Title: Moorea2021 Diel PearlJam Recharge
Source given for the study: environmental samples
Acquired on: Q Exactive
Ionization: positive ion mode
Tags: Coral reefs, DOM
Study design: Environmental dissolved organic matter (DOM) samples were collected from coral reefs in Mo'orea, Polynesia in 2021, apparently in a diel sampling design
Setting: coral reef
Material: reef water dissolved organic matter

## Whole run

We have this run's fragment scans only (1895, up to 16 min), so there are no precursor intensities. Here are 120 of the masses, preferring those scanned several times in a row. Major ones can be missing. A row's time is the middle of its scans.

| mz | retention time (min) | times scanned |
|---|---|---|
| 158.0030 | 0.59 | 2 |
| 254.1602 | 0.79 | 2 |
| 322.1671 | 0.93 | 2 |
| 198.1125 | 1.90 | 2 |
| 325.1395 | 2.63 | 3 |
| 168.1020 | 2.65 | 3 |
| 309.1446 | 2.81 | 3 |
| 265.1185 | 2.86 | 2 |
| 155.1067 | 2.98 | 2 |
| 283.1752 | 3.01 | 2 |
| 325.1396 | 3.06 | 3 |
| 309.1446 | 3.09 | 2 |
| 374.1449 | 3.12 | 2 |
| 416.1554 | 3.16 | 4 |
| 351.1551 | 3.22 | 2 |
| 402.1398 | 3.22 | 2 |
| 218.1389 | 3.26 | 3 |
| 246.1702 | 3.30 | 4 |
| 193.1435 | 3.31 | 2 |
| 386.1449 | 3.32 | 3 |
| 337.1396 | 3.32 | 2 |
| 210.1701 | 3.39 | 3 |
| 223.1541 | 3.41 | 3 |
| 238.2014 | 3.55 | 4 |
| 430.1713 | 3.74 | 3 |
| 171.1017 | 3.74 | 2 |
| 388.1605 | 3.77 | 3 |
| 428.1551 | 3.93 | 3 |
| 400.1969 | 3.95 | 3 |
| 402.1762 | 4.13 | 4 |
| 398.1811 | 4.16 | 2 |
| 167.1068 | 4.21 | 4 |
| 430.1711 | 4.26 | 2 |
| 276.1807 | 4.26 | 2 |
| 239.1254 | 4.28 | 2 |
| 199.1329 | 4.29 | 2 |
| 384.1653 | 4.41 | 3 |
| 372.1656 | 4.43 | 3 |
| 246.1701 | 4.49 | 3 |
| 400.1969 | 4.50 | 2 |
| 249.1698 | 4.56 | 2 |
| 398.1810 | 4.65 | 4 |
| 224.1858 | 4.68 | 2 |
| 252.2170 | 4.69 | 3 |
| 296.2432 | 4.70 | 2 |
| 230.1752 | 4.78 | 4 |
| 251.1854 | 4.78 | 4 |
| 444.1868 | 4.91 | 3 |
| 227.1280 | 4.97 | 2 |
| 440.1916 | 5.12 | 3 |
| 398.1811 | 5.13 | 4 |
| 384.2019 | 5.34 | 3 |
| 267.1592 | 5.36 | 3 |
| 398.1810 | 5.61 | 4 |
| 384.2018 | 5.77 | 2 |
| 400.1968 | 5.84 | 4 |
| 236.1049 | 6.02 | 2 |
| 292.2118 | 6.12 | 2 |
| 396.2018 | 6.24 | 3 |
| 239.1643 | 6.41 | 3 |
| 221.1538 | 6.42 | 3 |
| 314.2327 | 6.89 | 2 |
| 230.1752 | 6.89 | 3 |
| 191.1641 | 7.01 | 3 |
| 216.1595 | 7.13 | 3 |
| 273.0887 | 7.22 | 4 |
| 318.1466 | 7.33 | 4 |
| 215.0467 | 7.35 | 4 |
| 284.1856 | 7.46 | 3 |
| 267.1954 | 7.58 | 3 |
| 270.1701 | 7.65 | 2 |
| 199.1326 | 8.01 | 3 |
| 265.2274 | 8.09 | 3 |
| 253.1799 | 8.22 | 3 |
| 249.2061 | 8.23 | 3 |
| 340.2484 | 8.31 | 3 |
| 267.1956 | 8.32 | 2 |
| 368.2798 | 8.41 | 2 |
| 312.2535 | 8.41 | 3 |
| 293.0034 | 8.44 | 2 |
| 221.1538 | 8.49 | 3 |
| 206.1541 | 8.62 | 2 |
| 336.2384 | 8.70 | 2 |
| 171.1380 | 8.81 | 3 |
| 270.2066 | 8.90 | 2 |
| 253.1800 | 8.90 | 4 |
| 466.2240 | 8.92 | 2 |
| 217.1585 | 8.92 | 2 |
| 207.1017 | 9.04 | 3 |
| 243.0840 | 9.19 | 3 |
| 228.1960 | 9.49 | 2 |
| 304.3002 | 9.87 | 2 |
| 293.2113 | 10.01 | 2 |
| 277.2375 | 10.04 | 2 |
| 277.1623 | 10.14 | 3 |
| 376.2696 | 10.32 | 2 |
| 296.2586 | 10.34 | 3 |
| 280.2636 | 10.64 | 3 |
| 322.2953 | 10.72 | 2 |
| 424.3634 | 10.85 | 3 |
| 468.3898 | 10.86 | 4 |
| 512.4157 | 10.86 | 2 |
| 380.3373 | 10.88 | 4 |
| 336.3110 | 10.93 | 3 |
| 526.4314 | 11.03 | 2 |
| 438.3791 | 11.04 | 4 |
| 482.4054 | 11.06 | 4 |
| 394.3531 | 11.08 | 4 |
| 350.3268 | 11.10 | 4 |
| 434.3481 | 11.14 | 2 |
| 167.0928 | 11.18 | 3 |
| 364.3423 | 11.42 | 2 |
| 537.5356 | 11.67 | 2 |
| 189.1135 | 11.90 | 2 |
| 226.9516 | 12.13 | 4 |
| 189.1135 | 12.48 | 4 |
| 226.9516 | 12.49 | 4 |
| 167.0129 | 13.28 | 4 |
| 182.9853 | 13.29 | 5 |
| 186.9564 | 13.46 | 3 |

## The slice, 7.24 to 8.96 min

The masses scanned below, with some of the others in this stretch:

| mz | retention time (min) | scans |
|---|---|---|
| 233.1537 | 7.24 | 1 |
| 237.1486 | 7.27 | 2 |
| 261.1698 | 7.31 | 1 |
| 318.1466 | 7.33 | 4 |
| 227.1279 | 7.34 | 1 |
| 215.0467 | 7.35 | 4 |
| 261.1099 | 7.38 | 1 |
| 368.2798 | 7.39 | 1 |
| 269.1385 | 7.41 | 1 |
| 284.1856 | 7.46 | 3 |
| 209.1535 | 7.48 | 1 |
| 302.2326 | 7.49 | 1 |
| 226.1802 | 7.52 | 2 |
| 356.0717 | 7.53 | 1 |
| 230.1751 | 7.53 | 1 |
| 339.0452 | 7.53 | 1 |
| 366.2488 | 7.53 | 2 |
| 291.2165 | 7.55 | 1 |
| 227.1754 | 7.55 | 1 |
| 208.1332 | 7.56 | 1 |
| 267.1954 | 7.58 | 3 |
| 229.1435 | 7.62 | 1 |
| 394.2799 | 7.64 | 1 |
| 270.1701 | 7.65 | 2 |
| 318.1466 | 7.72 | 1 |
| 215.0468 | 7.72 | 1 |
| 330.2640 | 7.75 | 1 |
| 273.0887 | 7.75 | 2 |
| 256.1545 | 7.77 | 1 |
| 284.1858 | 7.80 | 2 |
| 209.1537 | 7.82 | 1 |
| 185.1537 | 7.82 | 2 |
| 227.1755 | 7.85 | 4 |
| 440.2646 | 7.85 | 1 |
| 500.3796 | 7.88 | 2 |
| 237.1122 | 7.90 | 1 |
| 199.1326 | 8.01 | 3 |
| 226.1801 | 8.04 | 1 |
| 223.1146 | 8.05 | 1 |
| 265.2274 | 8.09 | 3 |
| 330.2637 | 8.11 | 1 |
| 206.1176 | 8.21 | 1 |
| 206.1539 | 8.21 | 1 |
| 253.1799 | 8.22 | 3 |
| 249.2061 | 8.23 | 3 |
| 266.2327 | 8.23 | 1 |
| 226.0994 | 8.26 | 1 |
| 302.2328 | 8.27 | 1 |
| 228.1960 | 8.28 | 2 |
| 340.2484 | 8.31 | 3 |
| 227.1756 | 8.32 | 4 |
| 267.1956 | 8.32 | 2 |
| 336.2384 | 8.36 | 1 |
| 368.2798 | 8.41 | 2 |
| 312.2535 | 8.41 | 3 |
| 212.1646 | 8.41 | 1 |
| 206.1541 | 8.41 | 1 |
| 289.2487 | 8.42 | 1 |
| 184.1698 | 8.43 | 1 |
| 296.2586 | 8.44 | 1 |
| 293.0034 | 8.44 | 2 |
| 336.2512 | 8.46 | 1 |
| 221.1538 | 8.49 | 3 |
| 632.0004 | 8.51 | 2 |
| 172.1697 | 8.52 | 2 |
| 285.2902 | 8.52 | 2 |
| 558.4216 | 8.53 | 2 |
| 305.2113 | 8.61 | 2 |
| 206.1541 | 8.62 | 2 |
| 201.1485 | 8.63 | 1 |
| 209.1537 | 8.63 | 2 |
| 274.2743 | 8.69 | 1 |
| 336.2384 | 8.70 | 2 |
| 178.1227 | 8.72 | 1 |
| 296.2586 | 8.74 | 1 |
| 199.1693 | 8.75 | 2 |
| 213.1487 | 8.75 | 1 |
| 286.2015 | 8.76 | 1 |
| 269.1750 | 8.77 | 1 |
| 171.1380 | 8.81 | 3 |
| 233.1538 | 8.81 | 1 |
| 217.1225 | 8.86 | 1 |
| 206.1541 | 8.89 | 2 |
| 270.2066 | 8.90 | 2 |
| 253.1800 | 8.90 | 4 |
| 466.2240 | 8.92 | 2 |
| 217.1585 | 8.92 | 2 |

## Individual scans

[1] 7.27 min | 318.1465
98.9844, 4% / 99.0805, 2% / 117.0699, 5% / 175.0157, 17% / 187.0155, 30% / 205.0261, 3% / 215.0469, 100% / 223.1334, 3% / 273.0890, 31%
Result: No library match. Tentative formulas, best first: C14H25NO5P+, score 0.78; C19H21NNaO2+, score 0.10. Top candidate: [M+H]+ of C14H24NO5P. Under C14H25NO5P+: assigned ions: 273.0890 C12H18O5P+, 215.0469 C9H12O4P+, 187.0155 C7H8O4P+, 175.0157 C6H8O4P+, 117.0699 C9H9+. Mass differences fit C2H7N to 273.0890.

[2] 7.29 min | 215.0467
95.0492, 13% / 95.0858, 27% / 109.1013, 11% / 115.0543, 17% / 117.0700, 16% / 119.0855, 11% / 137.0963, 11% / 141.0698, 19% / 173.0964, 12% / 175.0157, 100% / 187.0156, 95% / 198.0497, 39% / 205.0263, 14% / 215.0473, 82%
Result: Likely formula C9H11O4P ([M+H]+, ion C9H12O4P+). This scan alone may not settle the call. Estimated probability 0.84.
Assigned peaks: m/z 95.0492 C6H7O+ (loss of C3H5O3P) | m/z 95.0858 C7H11+ (loss of C2HO4P) | m/z 115.0543 C9H7+ | m/z 117.0700 C9H9+ (loss of H3PO4) | m/z 119.0855 C9H11+ (loss of HO4P) | m/z 175.0157 C6H8O4P+ (loss of C3H4) | m/z 187.0156 C7H8O4P+ (loss of C2H4) | m/z 215.0473 C9H12O4P+ (precursor)

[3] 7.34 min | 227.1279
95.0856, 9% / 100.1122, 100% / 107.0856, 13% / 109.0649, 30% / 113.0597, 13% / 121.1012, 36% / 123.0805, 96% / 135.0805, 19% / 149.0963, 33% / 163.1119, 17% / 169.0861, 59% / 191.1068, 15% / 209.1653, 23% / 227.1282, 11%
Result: Likely formula C12H18O4 ([M+H]+, ion C12H19O4+). Estimated probability 0.84.
Assigned peaks: m/z 95.0856 C7H11+ (loss of C5H8O4) | m/z 107.0856 C8H11+ (loss of C4H8O4) | m/z 109.0649 C7H9O+ (loss of C5H10O3) | m/z 113.0597 C6H9O2+ (loss of C6H10O2) | m/z 121.1012 C9H13+ (loss of C3H6O4) | m/z 123.0805 C8H11O+ (loss of C4H8O3) | m/z 135.0805 C9H11O+ (loss of C3H8O3) | m/z 149.0963 C10H13O+ (loss of C2H6O3) | m/z 163.1119 C11H15O+ (loss of CH2O2 + H2O) | m/z 169.0861 C9H13O3+ (loss of C3H6O) | m/z 191.1068 C12H15O2+ (loss of 2 H2O) | m/z 227.1282 C12H19O4+ (precursor)

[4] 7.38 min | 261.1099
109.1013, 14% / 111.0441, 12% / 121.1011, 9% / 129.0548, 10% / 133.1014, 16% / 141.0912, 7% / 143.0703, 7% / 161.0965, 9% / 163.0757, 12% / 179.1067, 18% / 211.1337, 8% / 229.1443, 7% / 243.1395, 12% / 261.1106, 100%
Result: Likely formula C13H18O4 ([M+Na]+, ion C13H18NaO4+). This scan alone may not settle the call. Estimated probability 0.82.
Assigned peaks: m/z 109.1013 C8H13+ (loss of C5H5NaO4) | m/z 111.0441 C6H7O2+ (loss of C7H11NaO2) | m/z 121.1011 C9H13+ (loss of C4H5NaO4) | m/z 129.0548 C6H9O3+ (loss of C7H9NaO) | m/z 133.1014 C10H13+ (loss of C3H5NaO4) | m/z 141.0912 C8H13O2+ (loss of C5H5NaO2) | m/z 143.0703 C7H11O3+ (loss of C6H7NaO) | m/z 161.0965 C11H13O+ (loss of C2H5NaO3) | m/z 163.0757 C10H11O2+ (loss of C3H7NaO2) | m/z 179.1067 C11H15O2+ (loss of C2H3NaO2) | m/z 261.1106 C13H18NaO4+ (precursor)

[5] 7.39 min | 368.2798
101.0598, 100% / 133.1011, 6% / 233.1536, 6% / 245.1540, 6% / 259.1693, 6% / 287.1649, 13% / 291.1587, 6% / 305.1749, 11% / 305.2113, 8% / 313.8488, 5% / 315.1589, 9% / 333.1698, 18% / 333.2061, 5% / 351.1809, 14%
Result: Likely formula C21H34O4 ([M+NH4]+, ion C21H38NO4+). Estimated probability 0.76.
Assigned peaks: m/z 101.0598 C5H9O2+ | m/z 133.1011 C10H13+ | m/z 305.2113 C19H29O3+

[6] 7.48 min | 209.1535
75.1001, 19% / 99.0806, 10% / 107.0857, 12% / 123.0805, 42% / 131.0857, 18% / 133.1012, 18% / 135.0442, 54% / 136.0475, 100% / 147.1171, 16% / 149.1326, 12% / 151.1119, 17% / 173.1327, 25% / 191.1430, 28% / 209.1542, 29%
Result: Likely formula C13H20O2 ([M+H]+, ion C13H21O2+). Estimated probability 0.95.
Assigned peaks: m/z 99.0806 C6H11O+ (loss of C7H10O) | m/z 107.0857 C8H11+ (loss of C5H10O2) | m/z 123.0805 C8H11O+ (loss of C5H10O) | m/z 131.0857 C10H11+ | m/z 133.1012 C10H13+ (loss of C3H8O2) | m/z 147.1171 C11H15+ (loss of C2H6O2) | m/z 149.1326 C11H17+ (loss of C2H4O2) | m/z 151.1119 C10H15O+ (loss of C3H6O) | m/z 173.1327 C13H17+ (loss of 2 H2O) | m/z 191.1430 C13H19O+ (loss of H2O) | m/z 209.1542 C13H21O2+ (precursor)

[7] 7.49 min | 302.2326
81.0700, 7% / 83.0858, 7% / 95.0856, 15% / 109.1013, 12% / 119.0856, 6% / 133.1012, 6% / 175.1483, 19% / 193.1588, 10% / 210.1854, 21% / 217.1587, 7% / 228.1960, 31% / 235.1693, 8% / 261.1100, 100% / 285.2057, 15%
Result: Ion formula C16H32NO4+; adduct and structure open. Estimated probability 0.90.
Assigned peaks: m/z 81.0700 C6H9+ | m/z 83.0858 C6H11+ | m/z 95.0856 C7H11+ | m/z 109.1013 C8H13+ (loss of C8H19NO4) | m/z 119.0856 C9H11+ | m/z 133.1012 C10H13+ | m/z 175.1483 C13H19+ | m/z 193.1588 C13H21O+ | m/z 210.1854 C13H24NO+ (loss of C3H8O3) | m/z 217.1587 C15H21O+ | m/z 228.1960 C13H26NO2+ (loss of C3H6O2) | m/z 235.1693 C15H23O2+ | m/z 285.2057 C16H29O4+ (loss of NH3)

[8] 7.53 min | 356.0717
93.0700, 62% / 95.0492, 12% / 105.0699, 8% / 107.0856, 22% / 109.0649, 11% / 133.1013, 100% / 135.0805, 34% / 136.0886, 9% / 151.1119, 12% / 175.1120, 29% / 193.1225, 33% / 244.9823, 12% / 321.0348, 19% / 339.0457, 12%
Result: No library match. Tentative formulas, best first: C16H19ClNO4S+, score 0.42. Mass differences fit NH3 to 339.0457, H2O + NH3 to 321.0348. Small ions: 151.1119 C10H15O+, 135.0805 C9H11O+, 133.1013 C10H13+, 109.0649 C7H9O+, 107.0856 C8H11+, 105.0699 C8H9+, 95.0492 C6H7O+, 93.0700 C7H9+.

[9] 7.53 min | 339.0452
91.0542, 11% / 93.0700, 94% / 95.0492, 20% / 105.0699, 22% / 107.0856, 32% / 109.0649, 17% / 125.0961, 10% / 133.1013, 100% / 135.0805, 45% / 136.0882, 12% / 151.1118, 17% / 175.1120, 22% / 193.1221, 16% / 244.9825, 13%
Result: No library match. Tentative formulas, best first: C13H16BrN4O2+, score 0.29; C16H16ClO4S+, score 0.23. Small ions: 135.0805 C9H11O+, 133.1013 C10H13+, 125.0961 C8H13O+, 109.0649 C7H9O+, 107.0856 C8H11+, 105.0699 C8H9+, 95.0492 C6H7O+, 93.0700 C7H9+, 91.0542 C7H7+.

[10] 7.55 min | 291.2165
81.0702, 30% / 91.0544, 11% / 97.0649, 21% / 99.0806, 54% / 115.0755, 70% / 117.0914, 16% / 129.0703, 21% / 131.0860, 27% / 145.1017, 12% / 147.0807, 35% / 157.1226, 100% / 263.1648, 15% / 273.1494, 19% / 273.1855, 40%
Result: Likely formula C15H30O5 ([M+H]+, ion C15H31O5+). Estimated probability 0.83.
Assigned peaks: m/z 81.0702 C6H9+ | m/z 91.0544 C7H7+ | m/z 97.0649 C6H9O+ | m/z 99.0806 C6H11O+ (loss of C9H20O4) | m/z 115.0755 C6H11O2+ (loss of C9H20O3) | m/z 117.0914 C6H13O2+ (loss of C9H18O3) | m/z 129.0703 C10H9+ | m/z 131.0860 C10H11+ | m/z 145.1017 C11H13+ | m/z 147.0807 C10H11O+ | m/z 157.1226 C9H17O2+ (loss of C6H14O3)

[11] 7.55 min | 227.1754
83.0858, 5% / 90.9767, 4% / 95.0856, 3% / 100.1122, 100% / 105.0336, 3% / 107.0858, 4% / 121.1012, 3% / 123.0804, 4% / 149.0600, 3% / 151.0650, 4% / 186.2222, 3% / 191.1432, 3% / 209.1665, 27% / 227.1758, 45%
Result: [M+H]+ of C12H22N2O2; best candidate, uncertain: 1,8-diazacyclotetradecane-2,7-dione, O=C1CCCCC(=O)NCCCCCCN1. Estimated probability 0.61.
Ranked candidates for C12H22N2O2 [M+H]+: 1,8-diazacyclotetradecane-2,7-dione, O=C1CCCCC(=O)NCCCCCCN1 (61%) | none of these (39%)
Assigned peaks: m/z 83.0858 C6H11+ (loss of C6H12N2O2) | m/z 100.1122 C6H14N+ (loss of C6H9NO2) | m/z 123.0804 C8H11O+ (loss of C4H12N2O) | m/z 227.1758 C12H23N2O2+ (precursor)

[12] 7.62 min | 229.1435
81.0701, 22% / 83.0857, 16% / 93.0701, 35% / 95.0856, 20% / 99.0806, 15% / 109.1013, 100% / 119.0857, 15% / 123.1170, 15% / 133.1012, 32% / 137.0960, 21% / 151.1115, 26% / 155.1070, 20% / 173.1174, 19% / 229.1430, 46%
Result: Ion formula C12H21O4+; adduct and structure open. This scan alone may not settle the call. Estimated probability 0.98.
Assigned peaks: m/z 81.0701 C6H9+ (loss of C6H12O4) | m/z 83.0857 C6H11+ (loss of C6H10O4) | m/z 93.0701 C7H9+ (loss of C5H12O4) | m/z 95.0856 C7H11+ (loss of C5H10O4) | m/z 99.0806 C6H11O+ (loss of C6H10O3) | m/z 109.1013 C8H13+ (loss of C4H8O4) | m/z 119.0857 C9H11+ | m/z 123.1170 C9H15+ (loss of C3H6O4) | m/z 133.1012 C10H13+ | m/z 137.0960 C9H13O+ (loss of C3H8O3) | m/z 151.1115 C10H15O+ (loss of C2H6O3) | m/z 155.1070 C9H15O2+ (loss of C3H6O2) | m/z 173.1174 C9H17O3+ (loss of C3H4O) | m/z 229.1430 C12H21O4+ (precursor)

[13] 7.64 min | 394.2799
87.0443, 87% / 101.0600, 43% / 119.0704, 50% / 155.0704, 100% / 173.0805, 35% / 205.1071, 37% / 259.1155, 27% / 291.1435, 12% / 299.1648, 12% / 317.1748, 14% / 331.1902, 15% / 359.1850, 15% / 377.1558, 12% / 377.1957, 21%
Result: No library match. Tentative formulas, best first: C19H40NO7+, score 0.62. Top candidate: [M+NH4]+ of C19H36O7. Under C19H40NO7+: fragment formulas: 205.1071 C9H17O5+, 173.0805 C8H13O4+, 155.0704 C8H11O3+, 119.0704 C5H11O3+, 101.0600 C5H9O2+, 87.0443 C4H7O2+.

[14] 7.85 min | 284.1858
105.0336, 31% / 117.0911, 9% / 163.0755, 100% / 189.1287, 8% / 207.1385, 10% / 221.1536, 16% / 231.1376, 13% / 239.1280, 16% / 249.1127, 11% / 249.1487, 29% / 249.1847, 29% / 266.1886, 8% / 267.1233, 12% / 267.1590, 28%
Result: Likely formula C15H22O4 ([M+NH4]+, ion C15H26NO4+).

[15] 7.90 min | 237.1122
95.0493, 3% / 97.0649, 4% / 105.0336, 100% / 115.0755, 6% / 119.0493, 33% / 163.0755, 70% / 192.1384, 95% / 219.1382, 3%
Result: Best ion formula, uncertain: C13H17O4+. Estimated probability 0.62.
Assigned peaks: m/z 105.0336 C7H5O+ (loss of C6H12O3) | m/z 115.0755 C6H11O2+ (loss of C7H6O2) | m/z 119.0493 C8H7O+ (loss of C5H10O3) | m/z 163.0755 C10H11O2+ (loss of C3H6O2)

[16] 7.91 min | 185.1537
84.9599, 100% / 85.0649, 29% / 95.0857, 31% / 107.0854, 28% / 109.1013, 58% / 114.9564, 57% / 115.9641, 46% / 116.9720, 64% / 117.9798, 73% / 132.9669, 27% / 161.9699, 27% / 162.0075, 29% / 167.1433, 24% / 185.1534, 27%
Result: Likely formula C11H20O2 ([M+H]+, ion C11H21O2+). Much of the strong signal is not assigned to this ion.

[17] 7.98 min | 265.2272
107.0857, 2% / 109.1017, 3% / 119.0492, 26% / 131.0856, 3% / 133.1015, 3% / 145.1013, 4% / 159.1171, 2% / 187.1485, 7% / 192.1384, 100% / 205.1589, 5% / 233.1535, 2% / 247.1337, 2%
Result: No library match. Tentative formulas, best first: C16H29N2O+, score 0.41.

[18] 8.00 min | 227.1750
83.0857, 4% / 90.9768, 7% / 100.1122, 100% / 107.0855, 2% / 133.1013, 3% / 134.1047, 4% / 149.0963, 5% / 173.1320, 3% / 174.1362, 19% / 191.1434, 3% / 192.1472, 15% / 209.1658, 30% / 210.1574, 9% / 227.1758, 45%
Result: [M+H]+ of C12H22N2O2; best candidate, uncertain: 1,8-diazacyclotetradecane-2,7-dione, O=C1CCCCC(=O)NCCCCCCN1. Estimated probability 0.61.
Ranked candidates for C12H22N2O2 [M+H]+: 1,8-diazacyclotetradecane-2,7-dione, O=C1CCCCC(=O)NCCCCCCN1 (61%) | none of these (39%)
Assigned peaks: m/z 83.0857 C6H11+ (loss of C6H12N2O2) | m/z 100.1122 C6H14N+ (loss of C6H9NO2) | m/z 149.0963 C10H13O+ | m/z 209.1658 C12H21N2O+ (loss of H2O) | m/z 227.1758 C12H23N2O2+ (precursor)

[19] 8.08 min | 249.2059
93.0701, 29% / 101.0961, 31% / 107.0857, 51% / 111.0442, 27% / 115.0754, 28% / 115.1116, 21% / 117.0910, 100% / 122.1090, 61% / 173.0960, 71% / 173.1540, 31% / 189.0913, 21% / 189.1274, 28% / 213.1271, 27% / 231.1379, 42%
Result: Likely formula C13H28O4 ([M+H]+, ion C13H29O4+). Estimated probability 0.73.
Assigned peaks: m/z 93.0701 C7H9+ | m/z 101.0961 C6H13O+ (loss of C7H16O3) | m/z 107.0857 C8H11+ | m/z 115.0754 C6H11O2+ | m/z 115.1116 C7H15O+ (loss of C6H14O3) | m/z 117.0910 C6H13O2+ (loss of C7H16O2) | m/z 173.1540 C10H21O2+ (loss of C3H8O2)

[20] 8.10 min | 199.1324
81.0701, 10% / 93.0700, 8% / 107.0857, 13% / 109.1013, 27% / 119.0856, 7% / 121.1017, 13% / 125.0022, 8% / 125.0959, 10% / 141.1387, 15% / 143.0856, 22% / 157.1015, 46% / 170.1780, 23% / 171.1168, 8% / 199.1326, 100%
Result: Ion formula C11H19O3+; adduct and structure open. Estimated probability 1.00.
Assigned peaks: m/z 81.0701 C6H9+ (loss of C5H10O3) | m/z 93.0700 C7H9+ (loss of C4H10O3) | m/z 107.0857 C8H11+ (loss of C3H8O3) | m/z 109.1013 C8H13+ (loss of C3H6O3) | m/z 119.0856 C9H11+ | m/z 121.1017 C9H13+ (loss of C2H6O3) | m/z 125.0959 C8H13O+ (loss of C3H6O2) | m/z 199.1326 C11H19O3+ (precursor)

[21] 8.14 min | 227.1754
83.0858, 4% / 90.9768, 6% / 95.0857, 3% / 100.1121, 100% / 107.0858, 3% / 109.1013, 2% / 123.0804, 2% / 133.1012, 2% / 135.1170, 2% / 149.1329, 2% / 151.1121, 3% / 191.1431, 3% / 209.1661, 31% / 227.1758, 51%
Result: [M+H]+ of C12H22N2O2; best candidate, uncertain: 1,8-diazacyclotetradecane-2,7-dione, O=C1CCCCC(=O)NCCCCCCN1. Estimated probability 0.63.
Ranked candidates for C12H22N2O2 [M+H]+: 1,8-diazacyclotetradecane-2,7-dione, O=C1CCCCC(=O)NCCCCCCN1 (63%) | none of these (37%)
Assigned peaks: m/z 100.1121 C6H14N+ (loss of C6H9NO2) | m/z 227.1758 C12H23N2O2+ (precursor)

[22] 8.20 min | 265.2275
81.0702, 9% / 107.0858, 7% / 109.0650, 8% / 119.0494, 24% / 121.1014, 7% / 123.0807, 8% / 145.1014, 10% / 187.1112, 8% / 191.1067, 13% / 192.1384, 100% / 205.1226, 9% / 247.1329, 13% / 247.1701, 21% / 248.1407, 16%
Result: Best ion formula, uncertain: C16H29N2O+. This spectrum alone may not be enough to confirm it. Estimated probability 0.64.
Assigned peaks: m/z 81.0702 C6H9+ (loss of C10H20N2O) | m/z 107.0858 C8H11+ (loss of C8H18N2O) | m/z 109.0650 C7H9O+ (loss of C9H20N2) | m/z 119.0494 C8H7O+ | m/z 121.1014 C9H13+ (loss of C7H16N2O) | m/z 123.0807 C8H11O+ (loss of C8H18N2) | m/z 145.1014 C11H13+ | m/z 192.1384 C12H18NO+ (loss of C4H11N)

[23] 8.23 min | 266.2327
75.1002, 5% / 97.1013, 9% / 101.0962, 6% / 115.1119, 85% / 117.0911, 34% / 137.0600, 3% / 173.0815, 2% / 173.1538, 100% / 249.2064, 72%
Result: Elutes with scan 19, and the two masses fit one molecule, C13H28O4, as [M+H]+ there and [M+NH4]+ here. [M+NH4]+ of C13H28O4, probably Tri(propylene glycol) butyl ether, CCCCOCC(C)OCC(C)OCC(C)O. Estimated probability 0.71.
Ranked candidates for C13H28O4 [M+NH4]+: Tri(propylene glycol) butyl ether, CCCCOCC(C)OCC(C)OCC(C)O (71%) | 3-[3-(3-butoxypropoxy)propoxy]propan-1-ol, CCCCOCCCOCCCOCCCO (8%) | none of these (21%)
Assigned peaks: m/z 97.1013 C7H13+ | m/z 101.0962 C6H13O+ | m/z 115.1119 C7H15O+ (*C(C)COCCCC) | m/z 117.0911 C6H13O2+ (*CC(C)OCC(C)O) | m/z 173.1538 C10H21O2+ (*C(C)COC(C)COCCCC) | m/z 249.2064 C13H29O4+ (loss of NH3)

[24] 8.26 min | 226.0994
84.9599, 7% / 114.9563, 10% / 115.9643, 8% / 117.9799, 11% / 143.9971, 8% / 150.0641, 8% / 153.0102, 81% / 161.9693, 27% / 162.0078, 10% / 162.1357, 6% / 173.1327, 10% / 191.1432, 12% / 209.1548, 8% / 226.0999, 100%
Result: Ion formula C12H17ClNO+; adduct and structure open.

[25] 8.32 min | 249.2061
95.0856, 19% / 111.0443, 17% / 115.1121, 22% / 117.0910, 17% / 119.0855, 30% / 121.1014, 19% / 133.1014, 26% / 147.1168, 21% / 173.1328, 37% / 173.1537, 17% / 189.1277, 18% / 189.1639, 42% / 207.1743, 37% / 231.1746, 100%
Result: Appears at about the same time as scan 23, and together they fit one molecule, C13H28O4, as [M+NH4]+ there and [M+H]+ here. The ion is then C13H29O4+.

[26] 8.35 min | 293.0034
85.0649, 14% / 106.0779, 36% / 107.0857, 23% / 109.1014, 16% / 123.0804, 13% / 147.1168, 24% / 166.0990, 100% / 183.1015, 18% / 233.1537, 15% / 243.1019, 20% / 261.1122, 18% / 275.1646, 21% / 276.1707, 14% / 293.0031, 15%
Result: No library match. No confident formula. Small ions: 85.0649 C5H9O+.

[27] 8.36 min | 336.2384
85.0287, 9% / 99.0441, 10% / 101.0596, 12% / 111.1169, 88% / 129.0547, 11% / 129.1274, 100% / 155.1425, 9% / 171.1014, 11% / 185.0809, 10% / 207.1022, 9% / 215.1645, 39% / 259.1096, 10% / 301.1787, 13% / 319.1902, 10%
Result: Likely formula C16H30O6 ([M+NH4]+, ion C16H34NO6+). Estimated probability 0.87.
Assigned peaks: m/z 85.0287 C4H5O2+ | m/z 99.0441 C5H7O2+ | m/z 101.0596 C5H9O2+ | m/z 111.1169 C8H15+ | m/z 129.0547 C6H9O3+ | m/z 129.1274 C8H17O+ | m/z 155.1425 C10H19O+ (loss of C6H15NO5) | m/z 171.1014 C9H15O3+ | m/z 215.1645 C12H23O3+ (loss of C4H11NO3)

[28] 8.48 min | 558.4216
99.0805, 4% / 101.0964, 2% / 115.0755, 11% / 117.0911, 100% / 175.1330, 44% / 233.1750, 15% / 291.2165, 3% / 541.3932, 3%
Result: [M+NH4]+ of C27H56O10; best candidate, uncertain: PPG (9), CC(O)COC(C)COC(C)COC(C)COC(C)COC(C)COC(C)COC(C)COC(C)CO. Estimated probability 0.67. Likely class: Organooxygen compounds.
Ranked candidates for C27H56O10 [M+NH4]+: PPG (9), CC(O)COC(C)COC(C)COC(C)COC(C)COC(C)COC(C)COC(C)COC(C)CO (67%) | none of these (33%)
Assigned peaks: m/z 99.0805 C6H11O+ | m/z 115.0755 C6H11O2+ | m/z 117.0911 C6H13O2+ | m/z 175.1330 C9H19O3+ | m/z 233.1750 C12H25O4+

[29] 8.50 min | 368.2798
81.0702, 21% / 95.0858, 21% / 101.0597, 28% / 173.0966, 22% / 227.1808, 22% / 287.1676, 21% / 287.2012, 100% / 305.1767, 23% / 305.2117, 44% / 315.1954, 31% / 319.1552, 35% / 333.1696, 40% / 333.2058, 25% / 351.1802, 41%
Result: Likely formula C21H34O4 ([M+NH4]+, ion C21H38NO4+). Estimated probability 0.88.
Assigned peaks: m/z 81.0702 C6H9+ | m/z 95.0858 C7H11+ | m/z 101.0597 C5H9O2+ | m/z 173.0966 C12H13O+ | m/z 287.2012 C19H27O2+ | m/z 305.2117 C19H29O3+

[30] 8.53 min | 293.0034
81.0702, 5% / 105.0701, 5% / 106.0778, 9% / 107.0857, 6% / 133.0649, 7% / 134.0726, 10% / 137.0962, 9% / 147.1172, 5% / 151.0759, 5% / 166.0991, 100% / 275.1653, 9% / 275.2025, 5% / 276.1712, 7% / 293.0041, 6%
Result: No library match. No confident formula.

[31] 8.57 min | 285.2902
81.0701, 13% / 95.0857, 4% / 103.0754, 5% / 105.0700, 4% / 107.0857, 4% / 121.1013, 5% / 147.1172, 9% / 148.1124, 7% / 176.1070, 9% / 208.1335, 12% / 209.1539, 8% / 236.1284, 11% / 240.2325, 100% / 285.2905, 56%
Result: Likely N-[3-(Dimethylamino)propyl]dodecanamide, CCCCCCCCCCCC(=O)NCCCN(C)C or a close isomer (C17H36N2O, [M+H]+). Estimated probability 0.79.
Ranked candidates for C17H36N2O [M+H]+: N-[3-(Dimethylamino)propyl]dodecanamide, CCCCCCCCCCCC(=O)NCCCN(C)C (28%) | none of these (72%)
Assigned peaks: m/z 81.0701 C6H9+ | m/z 95.0857 C7H11+ | m/z 105.0700 C8H9+ | m/z 107.0857 C8H11+ | m/z 121.1013 C9H13+ | m/z 147.1172 C11H15+ | m/z 240.2325 C15H30NO+ (loss of C2H7N) | m/z 285.2905 C17H37N2O+ (precursor)

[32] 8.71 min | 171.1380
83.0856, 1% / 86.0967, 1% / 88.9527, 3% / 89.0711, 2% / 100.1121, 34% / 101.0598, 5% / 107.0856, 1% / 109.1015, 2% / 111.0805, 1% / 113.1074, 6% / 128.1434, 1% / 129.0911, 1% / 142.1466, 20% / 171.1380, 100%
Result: Likely formula C10H18O2 ([M+H]+, ion C10H19O2+).

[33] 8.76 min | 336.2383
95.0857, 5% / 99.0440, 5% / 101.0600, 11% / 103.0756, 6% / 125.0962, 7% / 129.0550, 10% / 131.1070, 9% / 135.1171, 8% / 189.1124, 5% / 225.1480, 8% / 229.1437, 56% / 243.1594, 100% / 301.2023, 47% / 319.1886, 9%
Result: Likely formula C16H30O6 ([M+NH4]+, ion C16H34NO6+). Estimated probability 0.89.
Assigned peaks: m/z 95.0857 C7H11+ | m/z 99.0440 C5H7O2+ | m/z 101.0600 C5H9O2+ | m/z 103.0756 C5H11O2+ | m/z 125.0962 C8H13O+ | m/z 129.0550 C6H9O3+ | m/z 131.1070 C7H15O2+ | m/z 135.1171 C10H15+ | m/z 189.1124 C9H17O4+ (loss of C7H17NO2) | m/z 225.1480 C13H21O3+ | m/z 243.1594 C13H23O4+ | m/z 301.2023 C16H29O5+ (loss of H2O + NH3)

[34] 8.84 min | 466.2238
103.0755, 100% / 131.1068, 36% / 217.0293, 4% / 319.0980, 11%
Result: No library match. Tentative formulas, best first: C22H37NNaO6S+, score 0.10. Small ions: 131.1068 C7H15O2+, 103.0755 C5H11O2+.

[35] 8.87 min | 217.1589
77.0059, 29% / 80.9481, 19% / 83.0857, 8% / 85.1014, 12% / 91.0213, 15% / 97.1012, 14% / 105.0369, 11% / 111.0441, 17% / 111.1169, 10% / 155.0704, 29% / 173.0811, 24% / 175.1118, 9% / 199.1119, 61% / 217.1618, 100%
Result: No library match. No confident formula. Mass differences fit C3H6 to 175.1118. Small ions: 111.1169 C8H15+, 97.1012 C7H13+, 85.1014 C6H13+, 83.0857 C6H11+.

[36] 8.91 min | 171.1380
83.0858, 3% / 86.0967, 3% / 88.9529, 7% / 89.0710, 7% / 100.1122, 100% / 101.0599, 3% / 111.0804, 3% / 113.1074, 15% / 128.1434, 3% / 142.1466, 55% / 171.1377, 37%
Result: Likely formula C10H18O2 ([M+H]+, ion C10H19O2+). Much of the strong signal is not assigned to this ion.

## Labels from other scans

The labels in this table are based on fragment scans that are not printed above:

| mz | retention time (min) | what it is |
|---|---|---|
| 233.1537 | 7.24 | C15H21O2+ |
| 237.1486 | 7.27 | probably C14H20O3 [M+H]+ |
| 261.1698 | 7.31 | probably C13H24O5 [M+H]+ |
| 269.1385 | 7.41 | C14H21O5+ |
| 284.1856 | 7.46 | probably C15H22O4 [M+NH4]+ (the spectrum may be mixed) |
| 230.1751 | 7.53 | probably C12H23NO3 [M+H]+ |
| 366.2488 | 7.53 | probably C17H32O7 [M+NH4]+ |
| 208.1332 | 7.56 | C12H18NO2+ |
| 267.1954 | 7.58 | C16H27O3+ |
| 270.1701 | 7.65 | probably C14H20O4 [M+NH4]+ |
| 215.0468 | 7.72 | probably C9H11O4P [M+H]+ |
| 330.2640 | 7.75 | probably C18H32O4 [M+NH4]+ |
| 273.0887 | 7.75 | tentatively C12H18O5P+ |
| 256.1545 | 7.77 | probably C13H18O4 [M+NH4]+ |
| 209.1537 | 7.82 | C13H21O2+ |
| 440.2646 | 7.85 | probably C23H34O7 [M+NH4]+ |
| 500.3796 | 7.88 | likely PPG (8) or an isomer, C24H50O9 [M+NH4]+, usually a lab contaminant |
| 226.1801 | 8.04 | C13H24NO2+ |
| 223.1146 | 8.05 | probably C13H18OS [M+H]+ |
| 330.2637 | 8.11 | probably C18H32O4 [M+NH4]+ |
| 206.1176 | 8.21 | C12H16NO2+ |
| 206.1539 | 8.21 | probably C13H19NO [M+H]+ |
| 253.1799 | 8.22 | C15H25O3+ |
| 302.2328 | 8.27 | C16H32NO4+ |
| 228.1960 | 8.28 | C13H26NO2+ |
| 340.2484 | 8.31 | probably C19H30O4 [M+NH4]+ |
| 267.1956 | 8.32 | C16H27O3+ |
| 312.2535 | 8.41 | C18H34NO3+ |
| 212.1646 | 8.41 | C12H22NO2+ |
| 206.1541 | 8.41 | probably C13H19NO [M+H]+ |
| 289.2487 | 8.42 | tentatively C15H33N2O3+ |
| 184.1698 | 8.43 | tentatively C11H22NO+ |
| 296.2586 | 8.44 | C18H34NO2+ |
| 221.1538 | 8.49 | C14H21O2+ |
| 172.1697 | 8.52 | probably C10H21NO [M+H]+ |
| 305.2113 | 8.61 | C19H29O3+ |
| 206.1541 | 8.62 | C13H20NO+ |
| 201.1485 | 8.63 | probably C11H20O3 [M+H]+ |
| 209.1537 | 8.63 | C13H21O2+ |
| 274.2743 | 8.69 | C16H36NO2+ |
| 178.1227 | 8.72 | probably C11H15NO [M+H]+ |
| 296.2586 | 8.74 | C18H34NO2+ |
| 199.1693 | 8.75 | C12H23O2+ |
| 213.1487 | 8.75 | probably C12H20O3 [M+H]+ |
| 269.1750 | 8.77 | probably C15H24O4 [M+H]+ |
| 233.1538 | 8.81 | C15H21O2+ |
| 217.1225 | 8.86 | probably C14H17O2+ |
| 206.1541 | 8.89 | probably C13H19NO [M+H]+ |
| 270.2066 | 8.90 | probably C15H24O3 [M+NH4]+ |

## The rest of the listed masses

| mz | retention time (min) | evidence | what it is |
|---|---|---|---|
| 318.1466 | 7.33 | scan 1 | unassigned |
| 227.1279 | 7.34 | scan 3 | probably C12H18O4 [M+H]+ |
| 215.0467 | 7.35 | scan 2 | probably C9H11O4P [M+H]+ |
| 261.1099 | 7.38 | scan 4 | probably C13H18O4 [M+Na]+ |
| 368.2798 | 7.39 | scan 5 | probably C21H34O4 [M+NH4]+ |
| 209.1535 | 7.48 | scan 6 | probably C13H20O2 [M+H]+ |
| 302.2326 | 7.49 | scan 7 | C16H32NO4+ |
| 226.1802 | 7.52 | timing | probably [M+NH4]+ of the molecule that gives 209.1535 (C13H20O2) |
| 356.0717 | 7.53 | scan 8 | unassigned |
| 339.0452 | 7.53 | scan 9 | unassigned |
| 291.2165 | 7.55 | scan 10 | probably C15H30O5 [M+H]+ |
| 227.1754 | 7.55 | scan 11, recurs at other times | tentatively 1,8-diazacyclotetradecane-2,7-dione, C12H22N2O2 [M+H]+, usually a lab contaminant (perhaps background, or a peak's tail) |
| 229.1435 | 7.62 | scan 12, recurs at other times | probably C12H21O4+ (perhaps background, or a peak's tail) |
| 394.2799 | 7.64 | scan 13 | unassigned |
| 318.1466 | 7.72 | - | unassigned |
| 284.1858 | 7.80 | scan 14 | probably C15H22O4 [M+NH4]+ |
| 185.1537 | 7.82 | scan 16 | probably C11H20O2 [M+H]+ (the spectrum may be mixed) |
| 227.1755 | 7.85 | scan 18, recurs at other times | tentatively 1,8-diazacyclotetradecane-2,7-dione, C12H22N2O2 [M+H]+, usually a lab contaminant (perhaps background, or a peak's tail) |
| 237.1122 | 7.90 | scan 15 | tentatively C13H17O4+ |
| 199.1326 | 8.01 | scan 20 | C11H19O3+ |
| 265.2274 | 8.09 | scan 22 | tentatively C16H29N2O+ |
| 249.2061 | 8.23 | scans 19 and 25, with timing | probably [M+H]+ of the molecule that gives 266.2327 (likely Tri(propylene glycol) butyl ether), usually a lab contaminant |
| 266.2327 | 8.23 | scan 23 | likely Tri(propylene glycol) butyl ether, C13H28O4 [M+NH4]+, usually a lab contaminant |
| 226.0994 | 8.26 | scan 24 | probably C12H17ClNO+ |
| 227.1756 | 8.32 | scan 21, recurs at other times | tentatively 1,8-diazacyclotetradecane-2,7-dione, C12H22N2O2 [M+H]+, usually a lab contaminant (perhaps background, or a peak's tail) |
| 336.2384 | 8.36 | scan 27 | probably C16H30O6 [M+NH4]+ |
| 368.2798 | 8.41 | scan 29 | probably C21H34O4 [M+NH4]+ |
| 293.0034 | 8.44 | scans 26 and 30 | unassigned |
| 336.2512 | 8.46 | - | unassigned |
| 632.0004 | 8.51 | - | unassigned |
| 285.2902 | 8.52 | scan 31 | likely N-[3-(Dimethylamino)propyl]dodecanamide or an isomer, C17H36N2O [M+H]+, usually a lab contaminant |
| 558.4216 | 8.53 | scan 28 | tentatively PPG (9), C27H56O10 [M+NH4]+, usually a lab contaminant |
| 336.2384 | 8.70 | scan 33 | probably C16H30O6 [M+NH4]+ |
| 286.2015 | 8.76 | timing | probably [M+NH4]+ of the molecule that gives 269.1750 (C15H24O4) |
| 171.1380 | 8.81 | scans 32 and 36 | probably C10H18O2 [M+H]+ |
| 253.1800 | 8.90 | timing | probably [M+H]+ of the molecule that gives 270.2066 (C15H24O3) |
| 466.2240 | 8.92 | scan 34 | unassigned |
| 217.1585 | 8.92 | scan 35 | unassigned |

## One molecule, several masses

- At 7.48 min, 2 masses probably come from one molecule, C13H20O2: 209.1535 [M+H]+ and 226.1802 [M+NH4]+.
- At 8.23 min, 2 masses probably come from one molecule, likely Tri(propylene glycol) butyl ether (C13H28O4), usually a lab contaminant: 266.2327 [M+NH4]+ and 249.2061 [M+H]+.
- At 8.77 min, 2 masses probably come from one molecule, C15H24O4: 269.1750 [M+H]+ and 286.2015 [M+NH4]+.
- At 8.90 min, 2 masses probably come from one molecule, C15H24O3: 270.2066 [M+NH4]+ and 253.1800 [M+H]+.